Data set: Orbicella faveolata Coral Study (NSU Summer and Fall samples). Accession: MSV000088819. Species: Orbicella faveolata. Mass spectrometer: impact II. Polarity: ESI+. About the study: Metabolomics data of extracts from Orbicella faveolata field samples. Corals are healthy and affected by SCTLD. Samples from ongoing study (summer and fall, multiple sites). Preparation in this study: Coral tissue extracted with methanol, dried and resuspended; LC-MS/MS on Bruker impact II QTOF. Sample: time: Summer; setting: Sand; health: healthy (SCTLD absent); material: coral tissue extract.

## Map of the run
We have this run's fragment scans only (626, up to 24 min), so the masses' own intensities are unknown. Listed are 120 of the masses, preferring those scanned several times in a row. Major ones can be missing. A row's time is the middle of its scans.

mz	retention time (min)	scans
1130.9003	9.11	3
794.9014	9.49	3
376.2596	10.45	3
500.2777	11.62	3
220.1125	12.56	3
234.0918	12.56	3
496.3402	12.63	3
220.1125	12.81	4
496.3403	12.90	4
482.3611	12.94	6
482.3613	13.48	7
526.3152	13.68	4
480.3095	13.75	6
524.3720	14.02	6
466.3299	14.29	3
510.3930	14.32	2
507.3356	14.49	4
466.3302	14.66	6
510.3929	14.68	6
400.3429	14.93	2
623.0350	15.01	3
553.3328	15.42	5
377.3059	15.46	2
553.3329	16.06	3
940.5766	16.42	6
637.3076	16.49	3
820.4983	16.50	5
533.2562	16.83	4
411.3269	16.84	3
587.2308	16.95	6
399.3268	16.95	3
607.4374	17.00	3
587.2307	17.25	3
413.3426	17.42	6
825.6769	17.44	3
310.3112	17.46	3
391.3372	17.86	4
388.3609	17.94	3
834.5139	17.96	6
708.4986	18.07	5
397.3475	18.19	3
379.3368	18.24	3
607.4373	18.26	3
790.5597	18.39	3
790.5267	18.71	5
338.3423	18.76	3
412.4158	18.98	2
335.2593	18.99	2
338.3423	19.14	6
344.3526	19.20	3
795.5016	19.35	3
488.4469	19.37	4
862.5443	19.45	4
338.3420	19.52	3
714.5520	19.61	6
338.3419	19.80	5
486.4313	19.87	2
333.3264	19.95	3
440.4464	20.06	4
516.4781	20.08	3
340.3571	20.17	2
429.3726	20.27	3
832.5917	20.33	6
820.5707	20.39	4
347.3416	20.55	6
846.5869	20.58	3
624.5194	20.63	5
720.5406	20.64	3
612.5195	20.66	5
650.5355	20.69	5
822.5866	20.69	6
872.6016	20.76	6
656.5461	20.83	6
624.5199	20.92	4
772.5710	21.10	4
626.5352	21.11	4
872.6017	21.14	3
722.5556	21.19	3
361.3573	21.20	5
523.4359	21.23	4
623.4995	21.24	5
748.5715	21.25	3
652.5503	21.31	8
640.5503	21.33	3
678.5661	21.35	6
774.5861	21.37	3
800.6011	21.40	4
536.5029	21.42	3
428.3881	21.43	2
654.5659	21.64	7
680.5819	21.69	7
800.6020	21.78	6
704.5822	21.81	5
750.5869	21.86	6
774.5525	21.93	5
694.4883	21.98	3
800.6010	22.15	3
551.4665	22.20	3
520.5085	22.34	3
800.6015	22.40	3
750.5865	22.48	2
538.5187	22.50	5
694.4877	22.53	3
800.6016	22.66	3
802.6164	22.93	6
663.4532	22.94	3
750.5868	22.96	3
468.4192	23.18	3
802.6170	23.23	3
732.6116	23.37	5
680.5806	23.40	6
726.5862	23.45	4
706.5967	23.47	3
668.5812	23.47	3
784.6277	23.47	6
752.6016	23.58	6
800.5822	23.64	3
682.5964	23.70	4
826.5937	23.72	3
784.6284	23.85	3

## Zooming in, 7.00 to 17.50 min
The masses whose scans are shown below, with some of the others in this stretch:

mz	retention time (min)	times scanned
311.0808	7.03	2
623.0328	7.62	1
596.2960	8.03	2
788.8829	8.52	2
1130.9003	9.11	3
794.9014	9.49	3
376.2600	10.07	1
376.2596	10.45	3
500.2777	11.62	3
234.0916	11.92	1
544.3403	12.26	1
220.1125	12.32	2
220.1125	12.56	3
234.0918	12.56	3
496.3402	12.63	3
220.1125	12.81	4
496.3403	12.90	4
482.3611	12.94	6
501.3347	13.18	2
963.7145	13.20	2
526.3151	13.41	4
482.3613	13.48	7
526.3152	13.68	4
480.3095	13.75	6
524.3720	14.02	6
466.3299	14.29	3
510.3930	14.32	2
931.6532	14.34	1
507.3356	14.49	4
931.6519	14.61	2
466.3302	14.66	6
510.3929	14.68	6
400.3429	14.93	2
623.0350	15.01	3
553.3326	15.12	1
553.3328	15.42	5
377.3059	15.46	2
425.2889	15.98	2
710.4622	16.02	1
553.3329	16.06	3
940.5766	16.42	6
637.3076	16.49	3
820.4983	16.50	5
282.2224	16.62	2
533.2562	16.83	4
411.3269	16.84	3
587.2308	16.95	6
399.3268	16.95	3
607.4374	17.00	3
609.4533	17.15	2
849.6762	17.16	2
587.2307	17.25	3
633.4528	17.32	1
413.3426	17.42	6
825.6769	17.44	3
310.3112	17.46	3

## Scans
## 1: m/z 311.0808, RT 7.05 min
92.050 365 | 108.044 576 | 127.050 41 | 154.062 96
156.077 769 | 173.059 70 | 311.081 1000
[M+H]+ of Sulfadimethoxine (C12H14N4O4S); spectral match. COc1cc(NS(=O)(=O)c2ccc(N)cc2)nc(OC)n1 Stereochemistry is not determined. Class: Benzenoids / Benzene and substituted derivatives.
Assigned peaks: 311.081 C12H15N4O4S+ (precursor); 156.077 C6H10N3O2+ from *Nc1cc(OC)nc(OC)n1; 154.062 C6H8N3O2+ from *Nc1cc(OC)nc(OC)n1; 127.050 C5H7N2O2+; 108.044 C6H6NO+; 92.050 C6H6N+ from *c1ccc(N)cc1

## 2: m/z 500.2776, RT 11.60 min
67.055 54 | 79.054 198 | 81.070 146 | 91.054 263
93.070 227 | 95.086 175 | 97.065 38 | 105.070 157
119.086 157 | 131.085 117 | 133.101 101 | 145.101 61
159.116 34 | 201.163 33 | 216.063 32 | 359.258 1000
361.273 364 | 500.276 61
Lipid: LPE 20:5 (C25H42NO7P, [M+H]+).
Assigned peaks: 500.276 C25H43NO7P+ (precursor); 361.273 C23H37O3+; 359.258 C23H35O3+; 145.101 C11H13+; 133.101 C10H13+; 131.085 C10H11+; 119.086 C9H11+; 105.070 C8H9+; 95.086 C7H11+; 93.070 C7H9+; 91.054 C7H7+; 81.070 C6H9+; 79.054 C6H7+; 67.055 C5H7+

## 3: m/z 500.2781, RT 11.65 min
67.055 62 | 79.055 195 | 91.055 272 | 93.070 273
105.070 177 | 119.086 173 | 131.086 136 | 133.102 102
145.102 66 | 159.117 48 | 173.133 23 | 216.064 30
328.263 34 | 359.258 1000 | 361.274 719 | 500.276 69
Lipid: LPE 20:5 (C25H42NO7P, [M+H]+).
Assigned peaks: 500.276 C25H43NO7P+ (precursor); 361.274 C23H37O3+; 359.258 C23H35O3+; 159.117 C12H15+; 145.102 C11H13+; 133.102 C10H13+; 131.086 C10H11+; 119.086 C9H11+; 105.070 C8H9+; 93.070 C7H9+; 91.055 C7H7+; 79.055 C6H7+; 67.055 C5H7+

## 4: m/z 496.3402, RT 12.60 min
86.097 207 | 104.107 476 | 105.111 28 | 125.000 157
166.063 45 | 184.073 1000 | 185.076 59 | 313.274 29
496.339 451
Lipid: LPC 16:0 (C24H50NO7P, [M+H]+). The spectrum gives chain length, not branching or attachment site.
Assigned peaks: 496.339 C24H51NO7P+ (precursor); 184.073 C5H15NO4P+; 166.063 C5H13NO3P+; 125.000 C2H6O4P+; 104.107 C5H14NO+; 86.097 C5H12N+

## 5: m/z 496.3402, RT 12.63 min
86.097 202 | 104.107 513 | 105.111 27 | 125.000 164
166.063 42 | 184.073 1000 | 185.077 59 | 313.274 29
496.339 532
Fragments are those of a lysophosphatidylcholine. Mass fits LPC 16:0, C24H50NO7P, as [M+H]+. The spectrum gives chain length, not branching or attachment site.
Assigned peaks: 496.339 C24H51NO7P+ (precursor); 184.073 C5H15NO4P+; 166.063 C5H13NO3P+; 125.000 C2H6O4P+; 104.107 C5H14NO+; 86.097 C5H12N+

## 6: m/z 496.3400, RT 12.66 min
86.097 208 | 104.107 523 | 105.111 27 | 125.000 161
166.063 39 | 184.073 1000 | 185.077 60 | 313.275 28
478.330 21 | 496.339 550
[M+H]+ of LPC 16:0, C24H50NO7P (rule-based lipid annotation).
Assigned peaks: 496.339 C24H51NO7P+ (precursor); 184.073 C5H15NO4P+; 125.000 C2H6O4P+; 104.107 C5H14NO+; 86.097 C5H12N+

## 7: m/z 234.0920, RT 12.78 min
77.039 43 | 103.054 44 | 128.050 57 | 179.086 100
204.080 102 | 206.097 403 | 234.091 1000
Ion C16H12NO+, likely [M+H]+ of C16H11NO; structure open.
Assigned peaks: 234.091 C16H12NO+ (precursor); 206.097 C15H12N+ (loss of CO); 204.080 C15H10N+ (loss of CH2O); 179.086 C14H11+ (loss of C2HNO); 128.050 C9H6N+; 103.054 C8H7+; 77.039 C6H5+
Chance of each structure for C16H11NO [M+H]+: 0.24 5,11-dihydrobenzo[b]carbazol-6-one, O=C1c2ccccc2Cc2c1[nH]c1ccccc21; 0.03 3-(2-benzofuran-1-yl)-1H-indole, c1ccc2c(-c3c[nH]c4ccccc34)occ2c1; 0.73 none of these

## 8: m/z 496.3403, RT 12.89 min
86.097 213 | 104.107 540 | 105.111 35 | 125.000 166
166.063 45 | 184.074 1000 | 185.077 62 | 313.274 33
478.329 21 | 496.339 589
Fragments are those of a lysophosphatidylcholine. Mass fits LPC 16:0, C24H50NO7P, as [M+H]+. Branching and the place of the chain on the backbone are not determined.
Assigned peaks: 496.339 C24H51NO7P+ (precursor); 184.074 C5H15NO4P+; 166.063 C5H13NO3P+; 125.000 C2H6O4P+; 104.107 C5H14NO+; 86.097 C5H12N+

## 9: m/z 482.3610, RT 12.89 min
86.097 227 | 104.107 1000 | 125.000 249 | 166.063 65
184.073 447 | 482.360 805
LPC O-16:0, C24H52NO6P, [M+H]+ (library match). Branching and the place of the chain on the backbone are not determined. Belongs to ether lysophosphatidylcholine.
Assigned peaks: 482.360 C24H53NO6P+ (precursor); 184.073 C5H15NO4P+; 166.063 C5H13NO3P+; 125.000 C2H6O4P+; 104.107 C5H14NO+; 86.097 C5H12N+

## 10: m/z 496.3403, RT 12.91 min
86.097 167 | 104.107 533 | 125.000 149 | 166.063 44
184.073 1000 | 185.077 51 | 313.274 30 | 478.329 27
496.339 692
Lipid: LPC 16:0 (C24H50NO7P, [M+H]+). Branching and the place of the chain on the backbone are not determined.
Assigned peaks: 496.339 C24H51NO7P+ (precursor); 184.073 C5H15NO4P+; 166.063 C5H13NO3P+; 125.000 C2H6O4P+; 104.107 C5H14NO+; 86.097 C5H12N+

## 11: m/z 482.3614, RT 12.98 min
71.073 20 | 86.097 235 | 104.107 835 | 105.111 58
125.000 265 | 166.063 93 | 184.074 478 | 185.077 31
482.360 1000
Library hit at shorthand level: LPC O-16:0 | C24H52NO6P | [M+H]+. The spectrum gives chain length, not branching or attachment site. (ether lysophosphatidylcholine).
Assigned peaks: 482.360 C24H53NO6P+ (precursor); 184.074 C5H15NO4P+; 166.063 C5H13NO3P+; 125.000 C2H6O4P+; 104.107 C5H14NO+; 86.097 C5H12N+

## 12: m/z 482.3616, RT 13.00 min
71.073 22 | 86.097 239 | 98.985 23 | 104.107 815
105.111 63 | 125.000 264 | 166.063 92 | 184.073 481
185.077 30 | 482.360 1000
[M+H]+ of LPC O-16:0, C24H52NO6P; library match, given at the level the spectrum supports. Branching and the place of the chain on the backbone are not determined. Class: ether lysophosphatidylcholine.
Assigned peaks: 482.360 C24H53NO6P+ (precursor); 184.073 C5H15NO4P+; 166.063 C5H13NO3P+; 125.000 C2H6O4P+; 104.107 C5H14NO+; 98.985 H4O4P+; 86.097 C5H12N+

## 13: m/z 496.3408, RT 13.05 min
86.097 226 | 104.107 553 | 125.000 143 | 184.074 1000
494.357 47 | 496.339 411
Level 3: LPC 16:0 | C24H50NO7P | [M+H]+.
Assigned peaks: 496.339 C24H51NO7P+ (precursor); 184.074 C5H15NO4P+; 125.000 C2H6O4P+; 104.107 C5H14NO+; 86.097 C5H12N+

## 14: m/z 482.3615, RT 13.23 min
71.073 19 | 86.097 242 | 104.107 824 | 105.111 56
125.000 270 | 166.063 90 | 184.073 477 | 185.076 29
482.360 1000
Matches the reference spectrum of LPC O-16:0: C24H52NO6P, ion [M+H]+. The spectrum gives chain length, not branching or attachment site. Class: ether lysophosphatidylcholine.
Assigned peaks: 482.360 C24H53NO6P+ (precursor); 184.073 C5H15NO4P+; 166.063 C5H13NO3P+; 125.000 C2H6O4P+; 104.107 C5H14NO+; 86.097 C5H12N+

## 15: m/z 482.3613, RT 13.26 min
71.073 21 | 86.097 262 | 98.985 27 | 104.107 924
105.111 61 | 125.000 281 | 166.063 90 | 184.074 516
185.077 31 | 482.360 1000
Lipid LPC O-16:0 (C24H52NO6P, [M+H]+), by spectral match. (ether lysophosphatidylcholine).
Assigned peaks: 482.360 C24H53NO6P+ (precursor); 184.074 C5H15NO4P+; 166.063 C5H13NO3P+; 125.000 C2H6O4P+; 104.107 C5H14NO+; 98.985 H4O4P+; 86.097 C5H12N+

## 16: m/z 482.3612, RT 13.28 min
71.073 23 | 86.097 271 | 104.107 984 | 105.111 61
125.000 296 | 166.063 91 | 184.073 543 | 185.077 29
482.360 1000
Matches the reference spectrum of LPC O-16:0: C24H52NO6P, ion [M+H]+. (ether lysophosphatidylcholine).
Assigned peaks: 482.360 C24H53NO6P+ (precursor); 184.073 C5H15NO4P+; 166.063 C5H13NO3P+; 125.000 C2H6O4P+; 104.107 C5H14NO+; 86.097 C5H12N+

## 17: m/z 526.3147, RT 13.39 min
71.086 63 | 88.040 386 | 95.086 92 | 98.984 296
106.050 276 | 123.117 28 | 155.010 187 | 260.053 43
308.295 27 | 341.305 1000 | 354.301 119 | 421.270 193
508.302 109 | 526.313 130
Level 3: C24H48NO9P | [M+H]+ | LPS 18:0 or isomer. The spectrum gives chain length, not branching or attachment site. Class: lysophosphatidylserine.
Assigned peaks: 526.313 C24H49NO9P+ (precursor); 421.270 C21H42O6P+; 354.301 C21H40NO3+; 341.305 C21H41O3+; 155.010 C3H8O5P+; 123.117 C9H15+; 106.050 C3H8NO3+; 98.984 H4O4P+; 95.086 C7H11+

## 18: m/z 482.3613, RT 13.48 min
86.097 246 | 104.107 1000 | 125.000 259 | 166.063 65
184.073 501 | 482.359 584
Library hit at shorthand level: LPC O-16:0 | C24H52NO6P | [M+H]+. (ether lysophosphatidylcholine).
Assigned peaks: 482.359 C24H53NO6P+ (precursor); 184.073 C5H15NO4P+; 166.063 C5H13NO3P+; 125.000 C2H6O4P+; 104.107 C5H14NO+; 86.097 C5H12N+

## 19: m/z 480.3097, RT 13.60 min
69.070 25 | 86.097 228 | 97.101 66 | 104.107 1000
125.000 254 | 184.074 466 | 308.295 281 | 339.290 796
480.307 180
Composition C23H47NO7P+; not identified further. Class: Glycerophospholipids.
Assigned peaks: 480.307 C23H47NO7P+ (precursor); 339.290 C21H39O3+; 308.295 C20H38NO+; 184.074 C5H15NO4P+; 125.000 C2H6O4P+; 104.107 C5H14NO+; 97.101 C7H13+; 86.097 C5H12N+

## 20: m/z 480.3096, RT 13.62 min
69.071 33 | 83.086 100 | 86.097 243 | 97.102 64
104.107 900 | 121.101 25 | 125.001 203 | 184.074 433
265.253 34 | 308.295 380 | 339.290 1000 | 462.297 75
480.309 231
Composition C23H47NO7P+; not identified further. Class: Glycerophospholipids.
Assigned peaks: 480.309 C23H47NO7P+ (precursor); 462.297 C23H45NO6P+ (loss of H2O); 339.290 C21H39O3+; 308.295 C20H38NO+; 184.074 C5H15NO4P+; 125.001 C2H6O4P+; 104.107 C5H14NO+; 97.102 C7H13+; 86.097 C5H12N+; 83.086 C6H11+

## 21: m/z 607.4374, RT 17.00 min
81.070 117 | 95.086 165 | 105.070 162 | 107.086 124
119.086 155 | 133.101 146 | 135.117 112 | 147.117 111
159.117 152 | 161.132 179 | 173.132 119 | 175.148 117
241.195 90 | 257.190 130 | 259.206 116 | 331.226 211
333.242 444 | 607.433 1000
Tentative composition C39H59O5+.
Assigned peaks: 607.433 C39H59O5+ (precursor); 333.242 C21H33O3+; 331.226 C21H31O3+; 259.206 C18H27O+; 257.190 C18H25O+; 241.195 C18H25+; 175.148 C13H19+; 173.132 C13H17+; 161.132 C12H17+; 159.117 C12H15+; 147.117 C11H15+; 135.117 C10H15+; 133.101 C10H13+; 119.086 C9H11+; 107.086 C8H11+; 105.070 C8H9+; 95.086 C7H11+; 81.070 C6H9+

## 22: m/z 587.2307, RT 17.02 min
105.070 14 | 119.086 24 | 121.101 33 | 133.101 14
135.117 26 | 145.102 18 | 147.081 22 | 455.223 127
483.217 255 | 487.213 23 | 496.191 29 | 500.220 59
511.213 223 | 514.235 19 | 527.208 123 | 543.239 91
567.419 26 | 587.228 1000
Tentative composition C35H31N4O5+. This scan alone may not settle the call.
Assigned peaks: 587.228 C35H31N4O5+ (precursor); 543.239 C34H31N4O3+ (loss of CO2); 527.208 C33H27N4O3+ (loss of C2H4O2); 511.213 C33H27N4O2+ (loss of C2H4O3); 487.213 C31H27N4O2+; 147.081 C10H11O+; 145.102 C11H13+; 135.117 C10H15+; 133.101 C10H13+; 121.101 C9H13+; 119.086 C9H11+; 105.070 C8H9+
Chance of each structure for C35H30N4O5 [M+H]+: 0.23 C=CC1=C(C)c2cc3[nH]c(c(C=CC(=O)O)c3C)c3c4nc(cc5[nH]c(cc1n2)c(C)c5C=C)C(C)=C4C(=O)C3C(=O)OC; 0.77 none of these

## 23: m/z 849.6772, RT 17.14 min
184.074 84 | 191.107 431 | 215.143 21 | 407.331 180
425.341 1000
Tentative composition C58H89O4+. Class: Steroids and steroid derivatives.
Assigned peaks: 425.341 C29H45O2+; 407.331 C29H43O+; 191.107 C12H15O2+

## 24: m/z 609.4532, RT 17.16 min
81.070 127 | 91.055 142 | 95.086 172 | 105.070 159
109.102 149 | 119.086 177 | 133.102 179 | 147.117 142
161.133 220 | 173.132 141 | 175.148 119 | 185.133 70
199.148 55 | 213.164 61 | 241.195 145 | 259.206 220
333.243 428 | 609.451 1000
Tentative composition C39H61O5+.
Assigned peaks: 609.451 C39H61O5+ (precursor); 333.243 C21H33O3+; 259.206 C18H27O+; 241.195 C18H25+; 213.164 C16H21+; 199.148 C15H19+; 185.133 C14H17+; 175.148 C13H19+; 173.132 C13H17+; 161.133 C12H17+; 147.117 C11H15+; 133.102 C10H13+; 119.086 C9H11+; 109.102 C8H13+; 105.070 C8H9+; 95.086 C7H11+; 91.055 C7H7+; 81.070 C6H9+

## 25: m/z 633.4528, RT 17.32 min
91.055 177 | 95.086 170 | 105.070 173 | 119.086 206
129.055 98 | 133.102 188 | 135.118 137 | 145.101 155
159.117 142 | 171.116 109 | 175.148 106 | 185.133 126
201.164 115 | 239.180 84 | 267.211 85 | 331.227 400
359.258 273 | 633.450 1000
Tentative composition C41H61O5+.
Assigned peaks: 633.450 C41H61O5+ (precursor); 359.258 C23H35O3+; 331.227 C21H31O3+; 267.211 C20H27+; 239.180 C18H23+; 201.164 C15H21+; 185.133 C14H17+; 175.148 C13H19+; 171.116 C13H15+; 159.117 C12H15+; 145.101 C11H13+; 135.118 C10H15+; 133.102 C10H13+; 129.055 C6H9O3+; 119.086 C9H11+; 105.070 C8H9+; 95.086 C7H11+; 91.055 C7H7+

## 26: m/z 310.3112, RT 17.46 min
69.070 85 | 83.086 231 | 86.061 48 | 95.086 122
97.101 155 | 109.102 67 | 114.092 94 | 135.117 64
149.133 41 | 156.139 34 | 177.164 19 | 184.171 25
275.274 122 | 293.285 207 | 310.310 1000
Tentatively the lipid FA 20:1 amide (C20H39NO, [M+H]+).
Assigned peaks: 310.310 C20H40NO+ (precursor); 293.285 C20H37O+ (loss of NH3); 275.274 C20H35+ (loss of H2O + NH3); 184.171 C11H22NO+; 156.139 C9H18NO+; 149.133 C11H17+; 135.117 C10H15+; 114.092 C6H12NO+; 109.102 C8H13+; 97.101 C7H13+; 95.086 C7H11+; 86.061 C4H8NO+; 83.086 C6H11+; 69.070 C5H9+

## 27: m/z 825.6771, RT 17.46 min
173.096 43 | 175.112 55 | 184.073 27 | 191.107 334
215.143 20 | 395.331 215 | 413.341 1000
Ion C56H89O4+, likely [2M+H]+ of C28H44O2; structure open. Class: Steroids and steroid derivatives. Another ion of the same compound would help confirm this.
Assigned peaks: 413.341 C28H45O2+; 395.331 C28H43O+; 191.107 C12H15O2+; 175.112 C12H15O+; 173.096 C12H13O+

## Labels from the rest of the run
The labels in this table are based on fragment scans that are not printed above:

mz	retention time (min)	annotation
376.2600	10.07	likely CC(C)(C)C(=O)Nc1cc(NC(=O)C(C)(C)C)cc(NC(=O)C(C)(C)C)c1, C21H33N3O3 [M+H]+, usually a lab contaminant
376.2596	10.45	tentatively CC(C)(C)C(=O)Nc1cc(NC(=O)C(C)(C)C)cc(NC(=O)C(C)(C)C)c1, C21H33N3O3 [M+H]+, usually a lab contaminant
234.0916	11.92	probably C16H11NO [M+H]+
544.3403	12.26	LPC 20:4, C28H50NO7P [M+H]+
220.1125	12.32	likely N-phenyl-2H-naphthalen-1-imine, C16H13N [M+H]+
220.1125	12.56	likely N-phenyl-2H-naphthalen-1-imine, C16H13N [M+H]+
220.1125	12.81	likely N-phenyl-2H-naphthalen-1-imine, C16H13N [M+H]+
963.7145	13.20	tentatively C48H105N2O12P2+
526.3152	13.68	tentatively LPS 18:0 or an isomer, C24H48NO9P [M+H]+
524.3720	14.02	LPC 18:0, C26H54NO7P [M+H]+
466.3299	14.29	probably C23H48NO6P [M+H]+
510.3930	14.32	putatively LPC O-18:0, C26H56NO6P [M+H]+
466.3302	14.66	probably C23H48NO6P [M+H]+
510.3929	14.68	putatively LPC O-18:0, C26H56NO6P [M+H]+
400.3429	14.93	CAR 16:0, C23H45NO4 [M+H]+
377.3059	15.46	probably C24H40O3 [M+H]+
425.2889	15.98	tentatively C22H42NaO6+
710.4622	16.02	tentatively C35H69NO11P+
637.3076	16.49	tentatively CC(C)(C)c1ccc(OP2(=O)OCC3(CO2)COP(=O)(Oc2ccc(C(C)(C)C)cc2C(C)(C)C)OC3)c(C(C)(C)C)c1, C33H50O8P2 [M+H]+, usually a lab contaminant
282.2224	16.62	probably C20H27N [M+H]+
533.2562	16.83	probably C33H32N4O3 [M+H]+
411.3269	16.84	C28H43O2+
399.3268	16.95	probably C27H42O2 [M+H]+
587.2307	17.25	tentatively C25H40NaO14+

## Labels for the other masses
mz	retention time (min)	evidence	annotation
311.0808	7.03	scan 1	putatively Sulfadimethoxine, C12H14N4O4S [M+H]+, often an added standard
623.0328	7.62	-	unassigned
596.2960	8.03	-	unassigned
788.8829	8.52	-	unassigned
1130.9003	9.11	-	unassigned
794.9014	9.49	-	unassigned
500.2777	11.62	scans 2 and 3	LPE 20:5, C25H42NO7P [M+H]+
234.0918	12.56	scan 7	probably C16H11NO [M+H]+
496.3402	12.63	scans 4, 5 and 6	LPC 16:0, C24H50NO7P [M+H]+
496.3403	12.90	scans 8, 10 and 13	LPC 16:0, C24H50NO7P [M+H]+
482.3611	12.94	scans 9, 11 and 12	putatively LPC O-16:0, C24H52NO6P [M+H]+
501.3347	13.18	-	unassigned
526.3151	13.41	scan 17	tentatively LPS 18:0 or an isomer, C24H48NO9P [M+H]+
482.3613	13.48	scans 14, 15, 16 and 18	putatively LPC O-16:0, C24H52NO6P [M+H]+
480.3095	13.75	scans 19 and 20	C23H47NO7P+
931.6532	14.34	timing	probably [2M+H]+ of the molecule that gives 466.3299 (C23H48NO6P)
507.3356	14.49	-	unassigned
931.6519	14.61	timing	probably [2M+H]+ of the molecule that gives 466.3302 (C23H48NO6P)
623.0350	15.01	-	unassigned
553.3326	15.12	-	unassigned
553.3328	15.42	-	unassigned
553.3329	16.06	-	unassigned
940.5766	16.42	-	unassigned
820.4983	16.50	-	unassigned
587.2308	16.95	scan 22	tentatively C35H31N4O5+
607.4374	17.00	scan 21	tentatively C39H59O5+
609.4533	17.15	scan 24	tentatively C39H61O5+
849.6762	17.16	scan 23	tentatively C58H89O4+
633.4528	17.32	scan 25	tentatively C41H61O5+
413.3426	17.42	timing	probably [M+H]+ of the molecule that gives 825.6769 (C28H44O2)
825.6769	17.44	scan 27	probably C28H44O2 [2M+H]+
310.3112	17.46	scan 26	tentatively FA 20:1 amide, C20H39NO [M+H]+

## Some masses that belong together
- At 14.29 min, 2 masses probably come from one molecule, C23H48NO6P: 466.3299 [M+H]+ and 931.6532 [2M+H]+.
- At 14.66 min, 2 masses probably come from one molecule, C23H48NO6P: 466.3302 [M+H]+ and 931.6519 [2M+H]+.
- At 17.44 min, 2 masses probably come from one molecule, C28H44O2: 825.6769 [2M+H]+ and 413.3426 [M+H]+.